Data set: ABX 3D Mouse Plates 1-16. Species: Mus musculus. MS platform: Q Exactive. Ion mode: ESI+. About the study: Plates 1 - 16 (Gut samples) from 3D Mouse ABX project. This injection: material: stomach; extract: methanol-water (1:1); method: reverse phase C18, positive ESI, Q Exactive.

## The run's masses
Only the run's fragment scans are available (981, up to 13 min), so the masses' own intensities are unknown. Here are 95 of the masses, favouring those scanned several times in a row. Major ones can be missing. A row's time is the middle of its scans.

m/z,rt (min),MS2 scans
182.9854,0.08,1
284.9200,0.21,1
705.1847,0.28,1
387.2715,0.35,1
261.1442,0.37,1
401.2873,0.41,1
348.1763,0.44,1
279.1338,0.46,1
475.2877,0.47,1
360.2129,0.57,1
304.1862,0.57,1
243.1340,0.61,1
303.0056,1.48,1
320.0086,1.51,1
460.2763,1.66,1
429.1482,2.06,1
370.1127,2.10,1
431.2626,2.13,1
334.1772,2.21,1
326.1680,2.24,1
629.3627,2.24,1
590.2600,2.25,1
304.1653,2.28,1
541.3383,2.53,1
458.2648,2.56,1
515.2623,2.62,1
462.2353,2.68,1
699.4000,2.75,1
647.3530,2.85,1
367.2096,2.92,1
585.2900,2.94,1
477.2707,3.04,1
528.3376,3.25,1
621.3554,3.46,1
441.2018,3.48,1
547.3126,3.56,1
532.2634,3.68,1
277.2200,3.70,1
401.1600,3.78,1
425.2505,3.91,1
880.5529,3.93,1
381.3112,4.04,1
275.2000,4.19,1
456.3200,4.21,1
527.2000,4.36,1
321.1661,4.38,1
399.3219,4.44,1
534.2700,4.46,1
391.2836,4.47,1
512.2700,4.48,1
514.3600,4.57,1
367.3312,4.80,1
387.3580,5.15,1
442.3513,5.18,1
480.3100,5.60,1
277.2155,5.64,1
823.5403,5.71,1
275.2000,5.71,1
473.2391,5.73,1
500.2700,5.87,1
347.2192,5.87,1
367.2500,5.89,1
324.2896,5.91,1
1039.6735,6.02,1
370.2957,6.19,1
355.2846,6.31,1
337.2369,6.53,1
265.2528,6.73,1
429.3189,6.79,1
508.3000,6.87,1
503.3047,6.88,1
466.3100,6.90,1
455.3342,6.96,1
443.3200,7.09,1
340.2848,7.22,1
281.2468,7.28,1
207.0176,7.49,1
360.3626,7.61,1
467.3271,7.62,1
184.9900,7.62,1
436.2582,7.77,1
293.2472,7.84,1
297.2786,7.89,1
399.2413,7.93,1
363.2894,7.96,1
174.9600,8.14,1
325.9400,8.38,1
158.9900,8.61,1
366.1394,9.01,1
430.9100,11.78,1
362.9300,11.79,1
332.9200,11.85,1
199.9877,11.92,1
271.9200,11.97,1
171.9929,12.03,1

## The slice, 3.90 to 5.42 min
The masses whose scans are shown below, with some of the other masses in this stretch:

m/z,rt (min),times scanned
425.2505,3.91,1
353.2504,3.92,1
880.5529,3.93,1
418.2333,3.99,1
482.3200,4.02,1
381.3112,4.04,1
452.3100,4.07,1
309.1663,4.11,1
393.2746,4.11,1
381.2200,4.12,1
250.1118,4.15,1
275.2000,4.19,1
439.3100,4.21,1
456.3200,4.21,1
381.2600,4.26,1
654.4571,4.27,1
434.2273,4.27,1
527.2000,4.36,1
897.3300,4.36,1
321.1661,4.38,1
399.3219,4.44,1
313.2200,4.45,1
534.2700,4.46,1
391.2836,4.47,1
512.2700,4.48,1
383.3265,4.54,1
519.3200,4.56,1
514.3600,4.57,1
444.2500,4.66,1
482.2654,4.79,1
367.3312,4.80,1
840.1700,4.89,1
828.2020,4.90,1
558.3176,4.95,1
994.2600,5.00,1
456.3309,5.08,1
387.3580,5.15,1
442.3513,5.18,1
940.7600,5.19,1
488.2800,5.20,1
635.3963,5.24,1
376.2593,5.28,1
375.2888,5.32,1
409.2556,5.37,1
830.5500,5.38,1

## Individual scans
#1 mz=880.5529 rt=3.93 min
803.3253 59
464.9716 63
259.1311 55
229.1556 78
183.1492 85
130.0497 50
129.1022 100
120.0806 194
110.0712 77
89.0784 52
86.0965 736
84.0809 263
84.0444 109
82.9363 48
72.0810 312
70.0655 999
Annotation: C42H74N9O11+; most likely C42H73N9O11 as [M+H]+. No structure assigned. A better scan would help confirm this.
Peaks: m/z 70.0655 C4H8N+; m/z 72.0810 C4H10N+; m/z 84.0444 C4H6NO+; m/z 84.0809 C5H10N+; m/z 86.0965 C5H12N+; m/z 110.0712 C5H8N3+; m/z 120.0806 C8H10N+; m/z 129.1022 C6H13N2O+; m/z 130.0497 C5H8NO3+; m/z 183.1492 C10H19N2O+; m/z 229.1556 C11H21N2O3+; m/z 259.1311 C12H15N6O+

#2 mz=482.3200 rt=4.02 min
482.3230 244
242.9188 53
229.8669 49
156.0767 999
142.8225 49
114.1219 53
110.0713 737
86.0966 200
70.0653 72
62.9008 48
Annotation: Small ions: 156.0767 C6H10N3O2+, 110.0713 C5H8N3+, 86.0966 C5H12N+, 70.0653 C4H8N+. Possible markers: 110.0713 (histidine immonium), 86.0966 (leucine or isoleucine immonium). Formula: undetermined. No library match.

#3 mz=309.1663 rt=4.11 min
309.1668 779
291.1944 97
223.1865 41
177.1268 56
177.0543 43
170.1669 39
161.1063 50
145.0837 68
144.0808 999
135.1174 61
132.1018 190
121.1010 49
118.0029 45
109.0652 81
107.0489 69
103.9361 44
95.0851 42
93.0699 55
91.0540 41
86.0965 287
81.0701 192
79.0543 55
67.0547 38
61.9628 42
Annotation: Small ions: 135.1174 C10H15+, 109.0652 C7H9O+, 93.0699 C7H9+, 86.0965 C5H12N+, 81.0701 C6H9+, 79.0543 C6H7+. Possible markers: 86.0965 (leucine or isoleucine immonium). Tentative formulas, best first: C12H25N2O7+ 0.10. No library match.

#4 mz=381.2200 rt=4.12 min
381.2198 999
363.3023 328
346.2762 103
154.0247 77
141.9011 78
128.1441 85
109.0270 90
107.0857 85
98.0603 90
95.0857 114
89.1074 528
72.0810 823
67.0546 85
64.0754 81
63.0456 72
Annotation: Small ions: 128.1441 C8H18N+, 107.0857 C8H11+, 98.0603 C5H8NO+, 95.0857 C7H11+, 89.1074 C4H13N2+, 72.0810 C4H10N+, 67.0546 C5H7+. Formula: undetermined. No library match.

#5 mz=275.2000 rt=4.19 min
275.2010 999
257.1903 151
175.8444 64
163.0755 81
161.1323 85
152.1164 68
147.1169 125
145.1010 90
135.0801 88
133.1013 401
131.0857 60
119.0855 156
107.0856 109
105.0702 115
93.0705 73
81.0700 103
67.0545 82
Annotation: Best ion formula, uncertain: C18H27O2+. A better scan would help confirm this.
Peaks: m/z 67.0545 C5H7+; m/z 81.0700 C6H9+ (C12H18O2 lost); m/z 93.0705 C7H9+ (C11H18O2 lost); m/z 105.0702 C8H9+ (C10H18O2 lost); m/z 107.0856 C8H11+ (C10H16O2 lost); m/z 119.0855 C9H11+ (C9H16O2 lost); m/z 131.0857 C10H11+ (C8H16O2 lost); m/z 133.1013 C10H13+ (C8H14O2 lost); m/z 135.0801 C9H11O+ (C9H16O lost); m/z 145.1010 C11H13+ (C7H14O2 lost); m/z 147.1169 C11H15+ (C7H12O2 lost); m/z 161.1323 C12H17+ (C6H10O2 lost); m/z 163.0755 C10H11O2+ (C8H16 lost); m/z 257.1903 C18H25O+ (H2O lost); m/z 275.2010 C18H27O2+ precursor

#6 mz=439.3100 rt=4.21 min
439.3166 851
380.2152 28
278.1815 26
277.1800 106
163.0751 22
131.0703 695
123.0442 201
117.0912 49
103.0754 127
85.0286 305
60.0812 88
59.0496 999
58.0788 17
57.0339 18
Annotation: Small ions: 131.0703 C6H11O3+, 123.0442 C7H7O2+, 103.0754 C5H11O2+, 85.0286 C4H5O2+, 60.0812 C3H10N+, 59.0496 C3H7O+. Possible markers: 85.0286 (the acylcarnitine marker). Formula: undetermined. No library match.

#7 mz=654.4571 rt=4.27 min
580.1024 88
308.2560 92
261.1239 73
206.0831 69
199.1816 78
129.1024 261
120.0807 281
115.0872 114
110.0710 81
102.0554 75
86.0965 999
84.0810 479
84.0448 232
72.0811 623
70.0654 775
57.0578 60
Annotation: Small ions: 129.1024 C6H13N2O+, 120.0807 C8H10N+, 115.0872 C5H11N2O+, 110.0710 C5H8N3+, 102.0554 C4H8NO2+, 86.0965 C5H12N+, 84.0810 C5H10N+, 84.0448 C4H6NO+, 72.0811 C4H10N+, 70.0654 C4H8N+. Possible markers: 120.0807 (phenylalanine immonium), 86.0965 (leucine or isoleucine immonium), 84.0810 (lysine or pipecolate immonium). Formula: undetermined. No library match.

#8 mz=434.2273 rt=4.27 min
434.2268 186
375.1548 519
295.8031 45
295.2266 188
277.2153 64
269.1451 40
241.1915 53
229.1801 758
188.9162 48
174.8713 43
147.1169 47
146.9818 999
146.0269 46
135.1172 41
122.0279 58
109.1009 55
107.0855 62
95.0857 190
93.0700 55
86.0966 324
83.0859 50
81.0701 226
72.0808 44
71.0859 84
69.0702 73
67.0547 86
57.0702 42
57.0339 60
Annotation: Probably LPC 10:0, C18H38NO7P, as [M+Na]+.
Peaks: m/z 57.0339 C3H5O+; m/z 57.0702 C4H9+; m/z 67.0547 C5H7+; m/z 69.0702 C5H9+; m/z 71.0859 C5H11+; m/z 72.0808 C4H10N+; m/z 81.0701 C6H9+; m/z 83.0859 C6H11+; m/z 86.0966 C5H12N+; m/z 93.0700 C7H9+; m/z 95.0857 C7H11+; m/z 107.0855 C8H11+; m/z 109.1009 C8H13+; m/z 135.1172 C10H15+; m/z 146.9818 C2H5NaO4P+; m/z 147.1169 C11H15+; m/z 229.1801 C13H25O3+; m/z 277.2153 C16H30NaO2+ (C2H8NO5P lost); m/z 375.1548 C15H29NaO7P+ (C3H9N lost); m/z 434.2268 C18H38NNaO7P+ precursor

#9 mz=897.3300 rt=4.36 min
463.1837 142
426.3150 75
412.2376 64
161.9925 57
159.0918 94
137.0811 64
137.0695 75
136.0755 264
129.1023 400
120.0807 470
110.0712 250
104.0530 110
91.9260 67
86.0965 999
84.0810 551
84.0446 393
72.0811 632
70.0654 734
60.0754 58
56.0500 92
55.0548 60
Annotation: Small ions: 159.0918 C10H11N2+, 129.1023 C6H13N2O+, 120.0807 C8H10N+, 110.0712 C5H8N3+, 86.0965 C5H12N+, 84.0810 C5H10N+, 84.0446 C4H6NO+, 72.0811 C4H10N+, 70.0654 C4H8N+, 56.0500 C3H6N+, 55.0548 C4H7+. Possible markers: 120.0807 (phenylalanine immonium), 110.0712 (histidine immonium), 86.0965 (leucine or isoleucine immonium). Formula: undetermined. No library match.

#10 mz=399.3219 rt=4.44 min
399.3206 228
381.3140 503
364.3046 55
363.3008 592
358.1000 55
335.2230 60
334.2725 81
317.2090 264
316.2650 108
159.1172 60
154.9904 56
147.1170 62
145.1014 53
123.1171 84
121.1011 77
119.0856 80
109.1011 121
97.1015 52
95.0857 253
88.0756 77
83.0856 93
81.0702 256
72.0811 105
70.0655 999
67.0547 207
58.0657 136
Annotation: C22H43N2O4+; most likely C22H42N2O4 as [M+H]+. No structure assigned.
Peaks: m/z 58.0657 C3H8N+; m/z 67.0547 C5H7+; m/z 70.0655 C4H8N+; m/z 72.0811 C4H10N+; m/z 81.0702 C6H9+; m/z 83.0856 C6H11+; m/z 88.0756 C4H10NO+; m/z 95.0857 C7H11+; m/z 97.1015 C7H13+; m/z 109.1011 C8H13+; m/z 119.0856 C9H11+; m/z 121.1011 C9H13+; m/z 123.1171 C9H15+; m/z 145.1014 C11H13+; m/z 147.1170 C11H15+; m/z 159.1172 C12H15+; m/z 316.2650 C21H34NO+; m/z 363.3008 C22H39N2O2+ (2 H2O lost); m/z 399.3206 C22H43N2O4+ precursor

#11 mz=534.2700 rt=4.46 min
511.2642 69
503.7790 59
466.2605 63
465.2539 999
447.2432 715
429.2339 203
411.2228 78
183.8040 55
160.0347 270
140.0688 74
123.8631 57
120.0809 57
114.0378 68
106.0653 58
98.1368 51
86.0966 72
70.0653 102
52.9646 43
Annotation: Small ions: 120.0809 C8H10N+, 106.0653 C7H8N+, 86.0966 C5H12N+, 70.0653 C4H8N+. Formula: undetermined. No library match.

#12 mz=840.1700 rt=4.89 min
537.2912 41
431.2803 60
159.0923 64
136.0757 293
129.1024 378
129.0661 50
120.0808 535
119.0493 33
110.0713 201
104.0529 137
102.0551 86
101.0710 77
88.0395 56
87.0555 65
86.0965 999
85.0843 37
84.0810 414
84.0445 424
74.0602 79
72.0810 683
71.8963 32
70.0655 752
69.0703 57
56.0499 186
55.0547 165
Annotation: Small ions: 159.0923 C10H11N2+, 136.0757 C8H10NO+, 129.1024 C6H13N2O+, 120.0808 C8H10N+, 110.0713 C5H8N3+, 102.0551 C4H8NO2+, 101.0710 C4H9N2O+, 88.0395 C3H6NO2+, 87.0555 C3H7N2O+, 86.0965 C5H12N+, 84.0810 C5H10N+, 84.0445 C4H6NO+, 74.0602 C3H8NO+, 72.0810 C4H10N+, 70.0655 C4H8N+, 69.0703 C5H9+, 56.0499 C3H6N+, 55.0547 C4H7+. Possible markers: 136.0757 (tyrosine immonium), 120.0808 (phenylalanine immonium), 110.0713 (histidine immonium). Formula: undetermined. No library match.

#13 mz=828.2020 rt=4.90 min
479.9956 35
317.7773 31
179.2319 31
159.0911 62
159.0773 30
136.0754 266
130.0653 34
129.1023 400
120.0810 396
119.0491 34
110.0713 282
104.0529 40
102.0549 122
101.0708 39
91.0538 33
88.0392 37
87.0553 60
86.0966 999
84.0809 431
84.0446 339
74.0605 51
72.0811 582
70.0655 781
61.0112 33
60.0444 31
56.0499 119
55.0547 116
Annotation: Small ions: 159.0911 C10H11N2+, 129.1023 C6H13N2O+, 120.0810 C8H10N+, 110.0713 C5H8N3+, 102.0549 C4H8NO2+, 87.0553 C3H7N2O+, 86.0966 C5H12N+, 84.0809 C5H10N+, 84.0446 C4H6NO+, 74.0605 C3H8NO+, 72.0811 C4H10N+, 70.0655 C4H8N+, 56.0499 C3H6N+, 55.0547 C4H7+. Possible markers: 120.0810 (phenylalanine immonium), 110.0713 (histidine immonium), 86.0966 (leucine or isoleucine immonium). Formula: undetermined. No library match.

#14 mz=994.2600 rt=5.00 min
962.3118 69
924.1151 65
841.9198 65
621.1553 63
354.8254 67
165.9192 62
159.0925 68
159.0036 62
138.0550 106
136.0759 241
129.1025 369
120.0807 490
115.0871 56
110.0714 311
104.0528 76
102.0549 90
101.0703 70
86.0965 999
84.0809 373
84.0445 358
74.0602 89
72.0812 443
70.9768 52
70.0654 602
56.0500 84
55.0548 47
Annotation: Small ions: 138.0550 C7H8NO2+, 136.0759 C8H10NO+, 129.1025 C6H13N2O+, 120.0807 C8H10N+, 115.0871 C5H11N2O+, 110.0714 C5H8N3+, 102.0549 C4H8NO2+, 101.0703 C4H9N2O+, 86.0965 C5H12N+, 84.0809 C5H10N+, 84.0445 C4H6NO+, 74.0602 C3H8NO+, 72.0812 C4H10N+, 70.0654 C4H8N+, 56.0500 C3H6N+. Possible markers: 136.0759 (tyrosine immonium), 120.0807 (phenylalanine immonium), 110.0714 (histidine immonium). Formula: undetermined. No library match.

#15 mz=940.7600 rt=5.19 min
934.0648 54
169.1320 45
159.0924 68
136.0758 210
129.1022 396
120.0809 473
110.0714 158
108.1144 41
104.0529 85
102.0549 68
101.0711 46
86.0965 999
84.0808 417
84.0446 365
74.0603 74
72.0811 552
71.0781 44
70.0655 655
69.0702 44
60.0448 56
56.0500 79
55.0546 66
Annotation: Small ions: 159.0924 C10H11N2+, 136.0758 C8H10NO+, 129.1022 C6H13N2O+, 120.0809 C8H10N+, 110.0714 C5H8N3+, 102.0549 C4H8NO2+, 86.0965 C5H12N+, 84.0808 C5H10N+, 84.0446 C4H6NO+, 74.0603 C3H8NO+, 72.0811 C4H10N+, 70.0655 C4H8N+, 60.0448 C2H6NO+, 56.0500 C3H6N+, 55.0546 C4H7+. Possible markers: 136.0758 (tyrosine immonium), 120.0809 (phenylalanine immonium), 110.0714 (histidine immonium). Formula: undetermined. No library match.

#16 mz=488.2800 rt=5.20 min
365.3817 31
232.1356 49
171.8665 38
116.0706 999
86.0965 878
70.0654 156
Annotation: Ion formula C26H43NNaO4S+; adduct and structure open. This ion alone may not settle the call.
Peaks: m/z 70.0654 C4H8N+; m/z 86.0965 C5H12N+; m/z 116.0706 C5H10NO2+

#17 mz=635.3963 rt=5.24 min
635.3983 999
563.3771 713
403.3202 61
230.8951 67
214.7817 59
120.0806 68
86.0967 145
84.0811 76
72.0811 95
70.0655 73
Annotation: Small ions: 120.0806 C8H10N+, 86.0967 C5H12N+, 84.0811 C5H10N+, 72.0811 C4H10N+, 70.0655 C4H8N+. Possible markers: 86.0967 (leucine or isoleucine immonium). Formula: undetermined. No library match.

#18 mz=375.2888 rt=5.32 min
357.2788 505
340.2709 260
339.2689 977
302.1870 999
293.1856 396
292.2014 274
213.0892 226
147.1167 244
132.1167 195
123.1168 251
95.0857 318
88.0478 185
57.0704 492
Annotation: Ion formula C24H39O3+; adduct and structure open.
Peaks: m/z 57.0704 C4H9+; m/z 95.0857 C7H11+; m/z 123.1168 C9H15+; m/z 147.1167 C11H15+; m/z 339.2689 C24H35O+ (2 H2O lost); m/z 357.2788 C24H37O2+ (H2O lost)

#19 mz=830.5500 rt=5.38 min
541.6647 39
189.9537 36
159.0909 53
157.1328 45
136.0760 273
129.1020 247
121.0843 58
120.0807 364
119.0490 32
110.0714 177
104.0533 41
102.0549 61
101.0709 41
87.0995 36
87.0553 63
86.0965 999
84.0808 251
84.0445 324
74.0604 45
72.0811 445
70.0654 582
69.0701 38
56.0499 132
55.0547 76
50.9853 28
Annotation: Small ions: 136.0760 C8H10NO+, 120.0807 C8H10N+, 110.0714 C5H8N3+, 102.0549 C4H8NO2+, 87.0553 C3H7N2O+, 86.0965 C5H12N+, 84.0808 C5H10N+, 84.0445 C4H6NO+, 72.0811 C4H10N+, 70.0654 C4H8N+, 56.0499 C3H6N+, 55.0547 C4H7+. Possible markers: 136.0760 (tyrosine immonium), 120.0807 (phenylalanine immonium), 110.0714 (histidine immonium). Formula: undetermined. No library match.

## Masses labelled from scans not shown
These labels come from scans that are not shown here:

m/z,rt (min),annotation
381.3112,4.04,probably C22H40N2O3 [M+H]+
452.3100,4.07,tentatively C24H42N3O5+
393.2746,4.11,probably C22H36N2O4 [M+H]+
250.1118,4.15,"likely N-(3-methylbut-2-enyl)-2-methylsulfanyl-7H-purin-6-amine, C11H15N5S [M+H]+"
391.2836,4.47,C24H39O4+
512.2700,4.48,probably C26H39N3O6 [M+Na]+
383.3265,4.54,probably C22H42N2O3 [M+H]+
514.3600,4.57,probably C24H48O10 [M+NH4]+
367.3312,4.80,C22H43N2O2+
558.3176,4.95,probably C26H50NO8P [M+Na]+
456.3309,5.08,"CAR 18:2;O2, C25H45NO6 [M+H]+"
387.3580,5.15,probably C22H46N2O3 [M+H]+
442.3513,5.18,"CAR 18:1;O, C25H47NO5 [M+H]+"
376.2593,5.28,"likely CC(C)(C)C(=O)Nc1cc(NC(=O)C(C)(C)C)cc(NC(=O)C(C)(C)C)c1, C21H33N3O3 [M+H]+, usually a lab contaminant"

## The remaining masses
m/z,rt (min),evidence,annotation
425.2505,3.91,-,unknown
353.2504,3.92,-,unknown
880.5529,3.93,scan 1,probably C42H73N9O11 [M+H]+
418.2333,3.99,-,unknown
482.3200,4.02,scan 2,unknown
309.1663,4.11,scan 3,unknown
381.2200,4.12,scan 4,unknown
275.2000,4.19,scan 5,tentatively C18H27O2+
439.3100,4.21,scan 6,unknown
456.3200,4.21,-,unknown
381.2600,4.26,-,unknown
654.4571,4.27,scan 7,unknown
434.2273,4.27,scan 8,"likely LPC 10:0, C18H38NO7P [M+Na]+"
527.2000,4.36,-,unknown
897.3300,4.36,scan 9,unknown
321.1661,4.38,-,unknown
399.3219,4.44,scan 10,probably C22H42N2O4 [M+H]+
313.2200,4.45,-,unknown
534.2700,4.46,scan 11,unknown
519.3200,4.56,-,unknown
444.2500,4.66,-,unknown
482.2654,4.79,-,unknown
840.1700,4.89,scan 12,unknown
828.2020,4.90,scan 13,unknown
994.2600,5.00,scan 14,unknown
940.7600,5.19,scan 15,unknown
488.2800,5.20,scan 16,probably C26H43NNaO4S+
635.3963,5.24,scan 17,unknown
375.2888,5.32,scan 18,C24H39O3+
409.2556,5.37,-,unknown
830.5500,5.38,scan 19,unknown